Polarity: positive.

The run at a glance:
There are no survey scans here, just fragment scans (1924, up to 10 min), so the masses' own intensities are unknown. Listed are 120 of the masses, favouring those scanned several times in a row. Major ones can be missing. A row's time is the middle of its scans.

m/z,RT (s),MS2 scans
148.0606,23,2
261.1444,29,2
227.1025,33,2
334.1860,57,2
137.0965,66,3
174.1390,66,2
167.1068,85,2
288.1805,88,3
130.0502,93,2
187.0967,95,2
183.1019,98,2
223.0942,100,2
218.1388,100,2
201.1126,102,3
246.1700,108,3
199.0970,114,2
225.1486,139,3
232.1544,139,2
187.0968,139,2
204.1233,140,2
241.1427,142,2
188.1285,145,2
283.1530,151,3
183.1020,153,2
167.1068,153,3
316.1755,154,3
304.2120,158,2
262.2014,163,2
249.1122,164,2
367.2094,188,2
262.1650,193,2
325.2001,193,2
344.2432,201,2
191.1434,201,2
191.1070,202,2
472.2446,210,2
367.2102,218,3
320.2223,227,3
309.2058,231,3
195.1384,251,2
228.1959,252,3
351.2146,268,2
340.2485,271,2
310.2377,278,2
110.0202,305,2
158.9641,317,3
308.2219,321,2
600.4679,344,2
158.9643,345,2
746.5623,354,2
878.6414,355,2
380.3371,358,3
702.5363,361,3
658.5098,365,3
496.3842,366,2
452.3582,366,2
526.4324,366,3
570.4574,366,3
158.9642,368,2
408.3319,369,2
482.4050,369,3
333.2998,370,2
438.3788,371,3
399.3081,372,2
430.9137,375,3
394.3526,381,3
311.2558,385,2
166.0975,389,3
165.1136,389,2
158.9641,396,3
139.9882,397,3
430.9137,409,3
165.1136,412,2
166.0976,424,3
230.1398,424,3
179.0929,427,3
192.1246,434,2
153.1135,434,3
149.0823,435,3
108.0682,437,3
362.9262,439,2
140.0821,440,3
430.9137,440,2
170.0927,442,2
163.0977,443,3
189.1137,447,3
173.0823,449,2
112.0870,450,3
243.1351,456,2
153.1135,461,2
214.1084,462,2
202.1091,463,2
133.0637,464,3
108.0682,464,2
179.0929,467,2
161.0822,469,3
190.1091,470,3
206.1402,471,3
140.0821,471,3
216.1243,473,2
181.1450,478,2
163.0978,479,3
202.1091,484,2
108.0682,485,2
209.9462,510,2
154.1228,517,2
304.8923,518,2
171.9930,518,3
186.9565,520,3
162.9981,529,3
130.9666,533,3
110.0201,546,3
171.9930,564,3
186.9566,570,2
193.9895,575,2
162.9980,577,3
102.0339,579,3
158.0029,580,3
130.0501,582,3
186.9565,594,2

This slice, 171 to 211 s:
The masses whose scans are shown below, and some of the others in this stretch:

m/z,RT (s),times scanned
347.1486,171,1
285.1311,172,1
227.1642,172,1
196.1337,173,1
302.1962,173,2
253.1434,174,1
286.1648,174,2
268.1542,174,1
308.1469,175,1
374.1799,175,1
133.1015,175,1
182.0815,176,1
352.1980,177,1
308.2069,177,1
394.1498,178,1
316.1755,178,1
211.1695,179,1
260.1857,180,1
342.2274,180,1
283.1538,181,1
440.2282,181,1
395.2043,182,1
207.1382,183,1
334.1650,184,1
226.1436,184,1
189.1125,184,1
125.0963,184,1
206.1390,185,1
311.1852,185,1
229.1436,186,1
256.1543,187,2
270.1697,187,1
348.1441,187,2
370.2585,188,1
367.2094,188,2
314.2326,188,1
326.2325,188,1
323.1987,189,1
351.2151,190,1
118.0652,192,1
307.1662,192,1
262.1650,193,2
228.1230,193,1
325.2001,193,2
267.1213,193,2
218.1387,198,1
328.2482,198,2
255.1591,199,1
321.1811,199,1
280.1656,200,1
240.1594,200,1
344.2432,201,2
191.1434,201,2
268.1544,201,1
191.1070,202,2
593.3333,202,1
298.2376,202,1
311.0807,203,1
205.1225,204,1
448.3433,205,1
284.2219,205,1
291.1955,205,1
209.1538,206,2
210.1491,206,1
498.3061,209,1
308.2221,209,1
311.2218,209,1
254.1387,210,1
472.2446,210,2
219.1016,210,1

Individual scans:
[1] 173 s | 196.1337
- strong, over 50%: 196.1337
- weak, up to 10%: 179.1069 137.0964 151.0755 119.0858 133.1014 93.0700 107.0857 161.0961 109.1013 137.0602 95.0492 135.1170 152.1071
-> Ion formula C11H18NO2+; adduct and structure open.
Peaks:
m/z 93.0700 C7H9+
m/z 95.0492 C6H7O+
m/z 107.0857 C8H11+ (C3H7NO2 lost)
m/z 109.1013 C8H13+ (C3H5NO2 lost)
m/z 119.0858 C9H11+ (C2H7NO2 lost)
m/z 133.1014 C10H13+ (CH5NO2 lost)
m/z 135.1170 C10H15+ (CH3NO2 lost)
m/z 137.0602 C8H9O2+ (C3H9N lost)
m/z 137.0964 C9H13O+ (C2H5NO lost)
m/z 151.0755 C9H11O2+ (C2H7N lost)
m/z 152.1071 C9H14NO+ (C2H4O lost)
m/z 161.0961 C11H13O+ (H2O + NH3 lost)
m/z 179.1069 C11H15O2+ (NH3 lost)
m/z 196.1337 C11H18NO2+ (precursor)

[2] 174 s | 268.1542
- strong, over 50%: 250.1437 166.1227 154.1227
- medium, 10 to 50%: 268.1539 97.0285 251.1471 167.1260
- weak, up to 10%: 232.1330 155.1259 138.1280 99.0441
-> Ion formula C14H22NO4+; adduct and structure open.
Peaks:
m/z 97.0285 C5H5O2+
m/z 154.1227 C9H16NO+
m/z 166.1227 C10H16NO+
m/z 232.1330 C14H18NO2+ (2 H2O lost)
m/z 250.1437 C14H20NO3+ (H2O lost)
m/z 268.1539 C14H22NO4+ (precursor)

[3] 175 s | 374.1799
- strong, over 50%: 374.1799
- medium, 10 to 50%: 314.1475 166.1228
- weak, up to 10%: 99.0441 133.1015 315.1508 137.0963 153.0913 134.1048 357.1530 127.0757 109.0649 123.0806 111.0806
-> Mass differences fit NH3 to 357.1530. Low-mass fragments fit 166.1228 C10H16NO+, 137.0963 C9H13O+, 133.1015 C10H13+, 127.0757 C7H11O2+, 123.0806 C8H11O+, 111.0806 C7H11O+, 109.0649 C7H9O+, 99.0441 C5H7O2+.

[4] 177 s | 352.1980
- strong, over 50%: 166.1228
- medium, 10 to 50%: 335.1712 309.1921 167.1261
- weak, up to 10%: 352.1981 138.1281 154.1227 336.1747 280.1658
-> Candidate ion formulas, none certain: C15H30NO8+ 0.19. Mass differences fit NH3 to 335.1712, HNCO to 309.1921. Low-mass fragments fit 166.1228 C10H16NO+, 138.1281 C9H16N+.

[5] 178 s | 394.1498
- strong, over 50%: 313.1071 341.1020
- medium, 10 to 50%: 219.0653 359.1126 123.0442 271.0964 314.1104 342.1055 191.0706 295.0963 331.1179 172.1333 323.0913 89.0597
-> C19H24NO8+; most likely C19H20O8 as [M+NH4]+. No structure assigned.
Peaks:
m/z 89.0597 C4H9O2+
m/z 123.0442 C7H7O2+
m/z 172.1333 C9H18NO2+
m/z 191.0706 C11H11O3+
m/z 219.0653 C12H11O4+
m/z 271.0964 C16H15O4+
m/z 295.0963 C18H15O4+
m/z 313.1071 C18H17O5+
m/z 323.0913 C19H15O5+
m/z 331.1179 C18H19O6+ (CH5NO2 lost)
m/z 341.1020 C19H17O6+ (2 H2O + NH3 lost)
m/z 359.1126 C19H19O7+ (H2O + NH3 lost)

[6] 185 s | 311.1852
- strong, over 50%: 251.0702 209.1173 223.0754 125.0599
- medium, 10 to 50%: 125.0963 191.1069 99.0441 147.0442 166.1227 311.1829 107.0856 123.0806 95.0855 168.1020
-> Ion formula C17H27O5+; adduct and structure open. This scan alone may not settle the call.
Peaks:
m/z 95.0855 C7H11+
m/z 99.0441 C5H7O2+
m/z 107.0856 C8H11+
m/z 123.0806 C8H11O+
m/z 125.0599 C7H9O2+
m/z 125.0963 C8H13O+
m/z 147.0442 C9H7O2+
m/z 191.1069 C12H15O2+
m/z 209.1173 C12H17O3+
m/z 311.1829 C17H27O5+ (precursor)

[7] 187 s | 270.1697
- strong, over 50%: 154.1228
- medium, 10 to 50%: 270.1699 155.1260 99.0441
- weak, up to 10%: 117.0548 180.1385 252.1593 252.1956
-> C14H24NO4+; most likely C14H23NO4 as [M+H]+. No structure assigned.
Peaks:
m/z 99.0441 C5H7O2+
m/z 117.0548 C5H9O3+
m/z 154.1228 C9H16NO+
m/z 180.1385 C11H18NO+ (C3H6O3 lost)
m/z 270.1699 C14H24NO4+ (precursor)

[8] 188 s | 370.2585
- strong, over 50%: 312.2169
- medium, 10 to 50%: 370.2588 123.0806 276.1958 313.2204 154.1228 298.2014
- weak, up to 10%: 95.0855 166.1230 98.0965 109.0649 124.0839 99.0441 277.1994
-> Tentative composition C20H36NO5+.
Peaks:
m/z 95.0855 C7H11+
m/z 98.0965 C6H12N+
m/z 109.0649 C7H9O+
m/z 123.0806 C8H11O+
m/z 154.1228 C9H16NO+
m/z 166.1230 C10H16NO+
m/z 276.1958 C17H26NO2+
m/z 298.2014 C16H28NO4+ (C4H8O lost)
m/z 312.2169 C17H30NO4+ (C3H6O lost)
m/z 370.2588 C20H36NO5+ (precursor)

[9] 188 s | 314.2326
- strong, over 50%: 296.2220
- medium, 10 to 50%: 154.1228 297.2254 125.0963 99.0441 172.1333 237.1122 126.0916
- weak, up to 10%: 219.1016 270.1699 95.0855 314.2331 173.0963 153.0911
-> Ion formula C17H32NO4+; adduct and structure open.
Peaks:
m/z 95.0855 C7H11+
m/z 99.0441 C5H7O2+
m/z 125.0963 C8H13O+
m/z 126.0916 C7H12NO+
m/z 153.0911 C9H13O2+
m/z 154.1228 C9H16NO+
m/z 172.1333 C9H18NO2+
m/z 270.1699 C14H24NO4+ (C3H8 lost)
m/z 296.2220 C17H30NO3+ (H2O lost)
m/z 314.2331 C17H32NO4+ (precursor)

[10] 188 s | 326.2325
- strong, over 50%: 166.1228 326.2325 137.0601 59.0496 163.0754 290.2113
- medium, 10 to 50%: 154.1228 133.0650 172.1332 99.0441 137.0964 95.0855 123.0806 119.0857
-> Ion formula C18H32NO4+; adduct and structure open.
Peaks:
m/z 59.0496 C3H7O+
m/z 95.0855 C7H11+
m/z 99.0441 C5H7O2+
m/z 119.0857 C9H11+
m/z 123.0806 C8H11O+
m/z 133.0650 C9H9O+
m/z 137.0601 C8H9O2+
m/z 137.0964 C9H13O+
m/z 154.1228 C9H16NO+
m/z 163.0754 C10H11O2+
m/z 166.1228 C10H16NO+
m/z 172.1332 C9H18NO2+
m/z 290.2113 C18H28NO2+ (2 H2O lost)
m/z 326.2325 C18H32NO4+ (precursor)

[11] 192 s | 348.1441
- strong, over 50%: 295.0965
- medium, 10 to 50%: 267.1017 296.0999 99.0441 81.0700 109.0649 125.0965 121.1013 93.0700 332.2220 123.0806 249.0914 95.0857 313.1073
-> C18H22NO6+; most likely C18H18O6 as [M+NH4]+. No structure assigned. This scan alone may not settle the call.
Peaks:
m/z 81.0700 C6H9+
m/z 93.0700 C7H9+
m/z 95.0857 C7H11+
m/z 99.0441 C5H7O2+
m/z 109.0649 C7H9O+
m/z 121.1013 C9H13+
m/z 123.0806 C8H11O+
m/z 125.0965 C8H13O+
m/z 249.0914 C17H13O2+
m/z 267.1017 C17H15O3+
m/z 295.0965 C18H15O4+ (2 H2O + NH3 lost)
m/z 313.1073 C18H17O5+ (H2O + NH3 lost)

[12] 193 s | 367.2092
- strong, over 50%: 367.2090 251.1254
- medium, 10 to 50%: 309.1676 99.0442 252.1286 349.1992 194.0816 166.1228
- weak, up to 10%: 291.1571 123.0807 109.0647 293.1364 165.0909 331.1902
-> C18H32NaO6+; most likely C18H32O6 as [M+Na]+. No structure assigned. This ion alone may not settle the call.
Peaks:
m/z 99.0442 C5H7O2+
m/z 109.0647 C7H9O+
m/z 123.0807 C8H11O+
m/z 165.0909 C10H13O2+
m/z 251.1254 C12H20NaO4+
m/z 291.1571 C15H24NaO4+ (C3H8O2 lost)
m/z 293.1364 C14H22NaO5+ (C4H10O lost)
m/z 309.1676 C15H26NaO5+ (C3H6O lost)
m/z 349.1992 C18H30NaO5+ (H2O lost)
m/z 367.2090 C18H32NaO6+ (precursor)

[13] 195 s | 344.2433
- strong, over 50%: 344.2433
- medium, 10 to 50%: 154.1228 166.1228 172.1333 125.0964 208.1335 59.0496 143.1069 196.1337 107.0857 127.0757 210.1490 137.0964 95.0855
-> Tentative composition C18H34NO5+.
Peaks:
m/z 59.0496 C3H7O+
m/z 95.0855 C7H11+
m/z 107.0857 C8H11+
m/z 125.0964 C8H13O+
m/z 127.0757 C7H11O2+
m/z 137.0964 C9H13O+
m/z 143.1069 C8H15O2+
m/z 154.1228 C9H16NO+
m/z 166.1228 C10H16NO+
m/z 172.1333 C9H18NO2+
m/z 196.1337 C11H18NO2+
m/z 210.1490 C12H20NO2+
m/z 344.2433 C18H34NO5+ (precursor)

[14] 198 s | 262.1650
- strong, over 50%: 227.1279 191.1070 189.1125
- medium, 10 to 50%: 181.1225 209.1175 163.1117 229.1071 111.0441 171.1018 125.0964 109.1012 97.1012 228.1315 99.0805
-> Tentative: 4-Oxododecanedioic acid (C12H20O5, [M+NH4]+), O=C(O)CCCCCCCC(=O)CCC(=O)O, or a close isomer. Shorthand FA 12:2;O3. Compound class: Organic acids and derivatives / Keto acids and derivatives.
Peaks:
m/z 97.1012 C7H13+
m/z 109.1012 C8H13+
m/z 111.0441 C6H7O2+
m/z 163.1117 C11H15O+
m/z 181.1225 C11H17O2+
m/z 191.1070 C12H15O2+
m/z 209.1175 C12H17O3+ (2 H2O + NH3 lost)
m/z 227.1279 C12H19O4+ (H2O + NH3 lost)

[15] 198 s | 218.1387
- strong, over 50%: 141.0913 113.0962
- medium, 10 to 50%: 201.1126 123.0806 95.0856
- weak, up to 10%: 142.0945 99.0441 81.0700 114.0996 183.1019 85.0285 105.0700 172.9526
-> Ion formula C10H20NO4+; adduct and structure open.
Peaks:
m/z 81.0700 C6H9+
m/z 85.0285 C4H5O2+
m/z 95.0856 C7H11+
m/z 99.0441 C5H7O2+
m/z 105.0700 C8H9+
m/z 113.0962 C7H13O+
m/z 123.0806 C8H11O+
m/z 141.0913 C8H13O2+ (C2H7NO2 lost)
m/z 183.1019 C10H15O3+ (H2O + NH3 lost)
m/z 201.1126 C10H17O4+ (NH3 lost)

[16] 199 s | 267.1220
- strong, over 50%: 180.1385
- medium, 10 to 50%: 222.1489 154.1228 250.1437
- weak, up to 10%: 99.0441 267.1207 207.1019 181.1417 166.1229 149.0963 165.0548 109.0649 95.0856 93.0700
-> Appears at about the same time as scan 14, and together they fit one molecule, C12H20O5, as [M+NH4]+ there and [M+Na]+ here. Going by this scan only: Ion formula C14H19O5+; adduct and structure open. This scan alone may not settle the call. Much of the strong signal is not assigned to this ion.

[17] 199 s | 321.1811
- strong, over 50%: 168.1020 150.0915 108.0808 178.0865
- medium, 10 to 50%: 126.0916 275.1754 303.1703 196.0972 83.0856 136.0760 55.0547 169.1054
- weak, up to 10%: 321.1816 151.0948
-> C17H25N2O4+; most likely C17H24N2O4 as [M+H]+. No structure assigned.
Peaks:
m/z 55.0547 C4H7+
m/z 83.0856 C6H11+
m/z 108.0808 C7H10N+
m/z 126.0916 C7H12NO+
m/z 136.0760 C8H10NO+
m/z 150.0915 C9H12NO+
m/z 168.1020 C9H14NO2+
m/z 178.0865 C10H12NO2+
m/z 196.0972 C10H14NO3+
m/z 275.1754 C16H23N2O2+ (CH2O2 lost)
m/z 303.1703 C17H23N2O3+ (H2O lost)
m/z 321.1816 C17H25N2O4+ (precursor)

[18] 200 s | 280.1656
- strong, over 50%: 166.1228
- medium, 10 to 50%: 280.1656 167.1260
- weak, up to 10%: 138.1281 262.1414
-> C14H22N3O3+; most likely C14H21N3O3 as [M+H]+. No structure assigned.
Peaks:
m/z 138.1281 C9H16N+
m/z 166.1228 C10H16NO+
m/z 280.1656 C14H22N3O3+ (precursor)

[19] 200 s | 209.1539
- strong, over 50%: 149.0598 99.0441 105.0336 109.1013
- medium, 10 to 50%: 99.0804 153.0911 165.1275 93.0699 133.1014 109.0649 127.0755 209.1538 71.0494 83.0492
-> C13H21O2+; most likely C13H20O2 as [M+H]+. No structure assigned.
Peaks:
m/z 71.0494 C4H7O+
m/z 83.0492 C5H7O+
m/z 93.0699 C7H9+
m/z 99.0441 C5H7O2+
m/z 99.0804 C6H11O+
m/z 105.0336 C7H5O+
m/z 109.0649 C7H9O+
m/z 109.1013 C8H13+
m/z 127.0755 C7H11O2+ (C6H10 lost)
m/z 133.1014 C10H13+ (C3H8O2 lost)
m/z 153.0911 C9H13O2+ (C4H8 lost)
m/z 165.1275 C11H17O+ (C2H4O lost)
m/z 209.1538 C13H21O2+ (precursor)

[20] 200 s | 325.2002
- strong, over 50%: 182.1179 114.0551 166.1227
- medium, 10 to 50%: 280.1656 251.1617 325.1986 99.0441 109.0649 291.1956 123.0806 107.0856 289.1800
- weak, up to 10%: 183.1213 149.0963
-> Tentative composition C18H29O5+. This scan alone may not settle the call. Much of the strong signal is not assigned to this ion.

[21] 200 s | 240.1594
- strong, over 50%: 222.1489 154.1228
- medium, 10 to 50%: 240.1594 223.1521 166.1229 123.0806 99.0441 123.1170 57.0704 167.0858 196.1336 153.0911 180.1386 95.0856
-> C13H22NO3+; most likely C13H21NO3 as [M+H]+. No structure assigned.
Peaks:
m/z 57.0704 C4H9+
m/z 95.0856 C7H11+
m/z 99.0441 C5H7O2+
m/z 123.0806 C8H11O+
m/z 123.1170 C9H15+
m/z 153.0911 C9H13O2+ (C4H9NO lost)
m/z 154.1228 C9H16NO+ (C4H6O2 lost)
m/z 166.1229 C10H16NO+ (C3H6O2 lost)
m/z 180.1386 C11H18NO+ (C2H4O2 lost)
m/z 196.1336 C11H18NO2+ (C2H4O lost)
m/z 222.1489 C13H20NO2+ (H2O lost)
m/z 240.1594 C13H22NO3+ (precursor)

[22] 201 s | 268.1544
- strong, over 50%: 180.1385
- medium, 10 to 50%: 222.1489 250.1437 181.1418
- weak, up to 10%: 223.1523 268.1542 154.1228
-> C14H22NO4+; most likely C14H21NO4 as [M+H]+. No structure assigned. Likely class: Carboxylic acids and derivatives.
Peaks:
m/z 154.1228 C9H16NO+
m/z 180.1385 C11H18NO+ (C3H4O3 lost)
m/z 222.1489 C13H20NO2+ (CH2O2 lost)
m/z 250.1437 C14H20NO3+ (H2O lost)
m/z 268.1542 C14H22NO4+ (precursor)

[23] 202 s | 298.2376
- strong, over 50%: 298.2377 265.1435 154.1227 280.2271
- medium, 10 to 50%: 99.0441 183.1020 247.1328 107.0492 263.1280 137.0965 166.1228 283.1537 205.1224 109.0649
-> Ion formula C17H32NO3+; adduct and structure open.
Peaks:
m/z 99.0441 C5H7O2+
m/z 107.0492 C7H7O+
m/z 109.0649 C7H9O+
m/z 137.0965 C9H13O+
m/z 154.1227 C9H16NO+
m/z 166.1228 C10H16NO+
m/z 183.1020 C10H15O3+
m/z 280.2271 C17H30NO2+ (H2O lost)
m/z 298.2377 C17H32NO3+ (precursor)

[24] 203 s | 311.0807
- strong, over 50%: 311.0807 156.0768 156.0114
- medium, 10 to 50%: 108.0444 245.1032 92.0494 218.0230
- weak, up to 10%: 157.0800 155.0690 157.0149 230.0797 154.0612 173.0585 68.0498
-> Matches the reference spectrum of Sulfadimethoxine. Formula C12H14N4O4S, ion [M+H]+, structure COc1cc(NS(=O)(=O)c2ccc(N)cc2)nc(OC)n1. The isomer Sulfadoxine (COc1ncnc(NS(=O)(=O)c2ccc(N)cc2)c1OC) fits about as well. Class: Benzenoids > Benzene and substituted derivatives.
Peaks:
m/z 92.0494 C6H6N+
m/z 108.0444 C6H6NO+
m/z 154.0612 C6H8N3O2+
m/z 156.0114 C6H6NO2S+
m/z 156.0768 C6H10N3O2+
m/z 218.0230 C6H8N3O4S+ (C6H7N lost)
m/z 245.1032 C12H13N4O2+ (H2O2S lost)
m/z 311.0807 C12H15N4O4S+ (precursor)

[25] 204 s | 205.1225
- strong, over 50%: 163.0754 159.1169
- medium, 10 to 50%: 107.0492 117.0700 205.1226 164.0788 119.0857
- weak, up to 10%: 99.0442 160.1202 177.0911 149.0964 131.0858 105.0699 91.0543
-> Ion formula C13H17O2+; adduct and structure open. Likely class: Phenylpropanoic acids.
Peaks:
m/z 91.0543 C7H7+
m/z 99.0442 C5H7O2+
m/z 105.0699 C8H9+
m/z 107.0492 C7H7O+ (C6H10O lost)
m/z 117.0700 C9H9+ (C4H8O2 lost)
m/z 119.0857 C9H11+ (C4H6O2 lost)
m/z 131.0858 C10H11+ (C3H6O2 lost)
m/z 149.0964 C10H13O+ (C3H4O lost)
m/z 159.1169 C12H15+ (CH2O2 lost)
m/z 163.0754 C10H11O2+ (C3H6 lost)
m/z 177.0911 C11H13O2+ (C2H4 lost)
m/z 205.1226 C13H17O2+ (precursor)

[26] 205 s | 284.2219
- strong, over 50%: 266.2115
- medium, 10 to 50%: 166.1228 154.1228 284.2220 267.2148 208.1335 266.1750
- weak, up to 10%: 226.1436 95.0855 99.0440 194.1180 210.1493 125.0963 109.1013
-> Ion formula C16H30NO3+; adduct and structure open.
Peaks:
m/z 95.0855 C7H11+
m/z 99.0440 C5H7O2+
m/z 109.1013 C8H13+
m/z 125.0963 C8H13O+
m/z 154.1228 C9H16NO+
m/z 166.1228 C10H16NO+
m/z 210.1493 C12H20NO2+ (C4H10O lost)
m/z 226.1436 C12H20NO3+ (C4H10 lost)
m/z 266.2115 C16H28NO2+ (H2O lost)
m/z 284.2220 C16H30NO3+ (precursor)

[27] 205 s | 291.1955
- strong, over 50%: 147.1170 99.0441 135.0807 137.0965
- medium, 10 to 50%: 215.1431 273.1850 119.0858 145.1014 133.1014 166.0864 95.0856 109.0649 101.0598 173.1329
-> Ion formula C18H27O3+; adduct and structure open.
Peaks:
m/z 95.0856 C7H11+
m/z 99.0441 C5H7O2+
m/z 101.0598 C5H9O2+
m/z 109.0649 C7H9O+
m/z 119.0858 C9H11+
m/z 133.1014 C10H13+
m/z 135.0807 C9H11O+
m/z 137.0965 C9H13O+
m/z 145.1014 C11H13+
m/z 147.1170 C11H15+
m/z 173.1329 C13H17+
m/z 215.1431 C15H19O+ (C3H8O2 lost)
m/z 273.1850 C18H25O2+ (H2O lost)

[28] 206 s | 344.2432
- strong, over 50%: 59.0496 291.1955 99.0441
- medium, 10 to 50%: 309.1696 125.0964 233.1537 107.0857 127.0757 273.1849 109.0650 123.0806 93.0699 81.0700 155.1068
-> Ion formula C18H34NO5+; adduct and structure open.
Peaks:
m/z 59.0496 C3H7O+
m/z 81.0700 C6H9+
m/z 93.0699 C7H9+
m/z 99.0441 C5H7O2+
m/z 107.0857 C8H11+
m/z 109.0650 C7H9O+
m/z 123.0806 C8H11O+
m/z 125.0964 C8H13O+
m/z 127.0757 C7H11O2+
m/z 155.1068 C9H15O2+
m/z 233.1537 C15H21O2+
m/z 273.1849 C18H25O2+
m/z 291.1955 C18H27O3+ (2 H2O + NH3 lost)

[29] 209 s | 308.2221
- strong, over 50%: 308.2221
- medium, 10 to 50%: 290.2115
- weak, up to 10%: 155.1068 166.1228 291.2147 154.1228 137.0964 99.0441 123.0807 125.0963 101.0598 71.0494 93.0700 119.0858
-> Tentatively O=C(O)CC1(CN2CC3(CCCCC3)CC2=O)CCCCC1 (C18H29NO3, [M+H]+).
Peaks:
m/z 71.0494 C4H7O+
m/z 93.0700 C7H9+
m/z 99.0441 C5H7O2+
m/z 101.0598 C5H9O2+
m/z 119.0858 C9H11+
m/z 123.0807 C8H11O+
m/z 125.0963 C8H13O+
m/z 137.0964 C9H13O+
m/z 154.1228 C9H16NO+
m/z 155.1068 C9H15O2+
m/z 166.1228 C10H16NO+
m/z 290.2115 C18H28NO2+ (H2O lost)
m/z 308.2221 C18H30NO3+ (precursor)
Possible structures for C18H29NO3 [M+H]+ (probability):
O=C(O)CC1(CN2CC3(CCCCC3)CC2=O)CCCCC1 63%
none of these 37%

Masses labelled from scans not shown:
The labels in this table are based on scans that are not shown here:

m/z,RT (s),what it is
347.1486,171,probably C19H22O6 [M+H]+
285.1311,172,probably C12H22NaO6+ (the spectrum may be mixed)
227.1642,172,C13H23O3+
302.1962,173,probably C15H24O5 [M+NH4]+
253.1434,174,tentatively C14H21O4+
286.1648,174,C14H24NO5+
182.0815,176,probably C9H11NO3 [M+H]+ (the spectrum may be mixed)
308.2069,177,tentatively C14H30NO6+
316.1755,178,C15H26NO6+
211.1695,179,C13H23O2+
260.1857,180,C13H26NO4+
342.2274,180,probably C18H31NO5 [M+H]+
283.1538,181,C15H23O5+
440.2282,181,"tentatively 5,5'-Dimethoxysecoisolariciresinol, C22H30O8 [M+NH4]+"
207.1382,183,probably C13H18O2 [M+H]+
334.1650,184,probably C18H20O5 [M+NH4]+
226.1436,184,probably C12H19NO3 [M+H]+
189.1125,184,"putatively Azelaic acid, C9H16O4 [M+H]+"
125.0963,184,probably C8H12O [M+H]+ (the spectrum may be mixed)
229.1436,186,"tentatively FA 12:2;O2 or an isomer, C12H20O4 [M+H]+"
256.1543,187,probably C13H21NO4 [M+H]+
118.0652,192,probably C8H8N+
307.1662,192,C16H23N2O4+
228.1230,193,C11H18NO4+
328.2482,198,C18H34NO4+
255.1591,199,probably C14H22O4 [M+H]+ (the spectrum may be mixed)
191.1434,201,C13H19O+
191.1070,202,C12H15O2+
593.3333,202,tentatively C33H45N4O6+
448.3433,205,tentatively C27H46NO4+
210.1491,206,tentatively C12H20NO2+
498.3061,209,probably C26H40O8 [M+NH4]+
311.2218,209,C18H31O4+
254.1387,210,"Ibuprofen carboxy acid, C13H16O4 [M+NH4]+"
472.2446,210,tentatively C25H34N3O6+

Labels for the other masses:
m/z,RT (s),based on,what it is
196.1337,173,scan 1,C11H18NO2+
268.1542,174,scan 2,C14H22NO4+
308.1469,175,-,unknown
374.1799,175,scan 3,unknown
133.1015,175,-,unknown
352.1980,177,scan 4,unknown
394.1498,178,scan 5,probably C19H20O8 [M+NH4]+
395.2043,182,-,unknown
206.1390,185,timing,probably [M+NH4]+ of the molecule that gives 189.1125 (putatively Azelaic acid)
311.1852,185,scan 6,probably C17H27O5+
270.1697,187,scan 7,probably C14H23NO4 [M+H]+
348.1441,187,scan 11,probably C18H18O6 [M+NH4]+
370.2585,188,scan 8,tentatively C20H36NO5+
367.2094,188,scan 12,probably C18H32O6 [M+Na]+
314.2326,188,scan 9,C17H32NO4+
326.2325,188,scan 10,C18H32NO4+
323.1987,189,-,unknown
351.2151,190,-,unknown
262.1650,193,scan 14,"tentatively 4-Oxododecanedioic acid or an isomer, C12H20O5 [M+NH4]+"
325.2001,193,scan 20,tentatively C18H29O5+ (the spectrum may be mixed)
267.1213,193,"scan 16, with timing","probably C14H19O5+ (the spectrum may be mixed), though it may just be [M+Na]+ of the molecule that gives 262.1650 (tentatively 4-Oxododecanedioic acid or an isomer)"
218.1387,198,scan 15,C10H20NO4+
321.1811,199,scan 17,probably C17H24N2O4 [M+H]+
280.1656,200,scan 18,probably C14H21N3O3 [M+H]+
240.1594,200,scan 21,probably C13H21NO3 [M+H]+
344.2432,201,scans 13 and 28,tentatively C18H34NO5+
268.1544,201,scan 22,probably C14H21NO4 [M+H]+
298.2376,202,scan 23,C17H32NO3+
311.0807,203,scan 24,"putatively Sulfadimethoxine or an isomer, C12H14N4O4S [M+H]+, often an added standard"
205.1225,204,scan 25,C13H17O2+
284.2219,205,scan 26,C16H30NO3+
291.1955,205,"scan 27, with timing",probably [M+H-NH3]+ of the molecule that gives 308.2221 (tentatively O=C(O)CC1(CN2CC3(CCCCC3)CC2=O)CCCCC1)
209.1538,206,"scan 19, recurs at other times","probably C13H20O2 [M+H]+ (perhaps background, or a peak's tail)"
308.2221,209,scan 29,"tentatively O=C(O)CC1(CN2CC3(CCCCC3)CC2=O)CCCCC1, C18H29NO3 [M+H]+"
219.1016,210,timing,probably [M+H-H2O]+ of the molecule that gives 254.1387 (Ibuprofen carboxy acid)

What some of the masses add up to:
- At 184 s, 2 masses probably come from one molecule, putatively Azelaic acid (C9H16O4): 189.1125 [M+H]+ and 206.1390 [M+NH4]+.
- At 209 s, 2 masses probably come from one molecule, tentatively O=C(O)CC1(CN2CC3(CCCCC3)CC2=O)CCCCC1 (C18H29NO3): 308.2221 [M+H]+ and 291.1955 [M+H-NH3]+.
- At 210 s, 2 masses probably come from one molecule, Ibuprofen carboxy acid (C13H16O4): 254.1387 [M+NH4]+ and 219.1016 [M+H-H2O]+.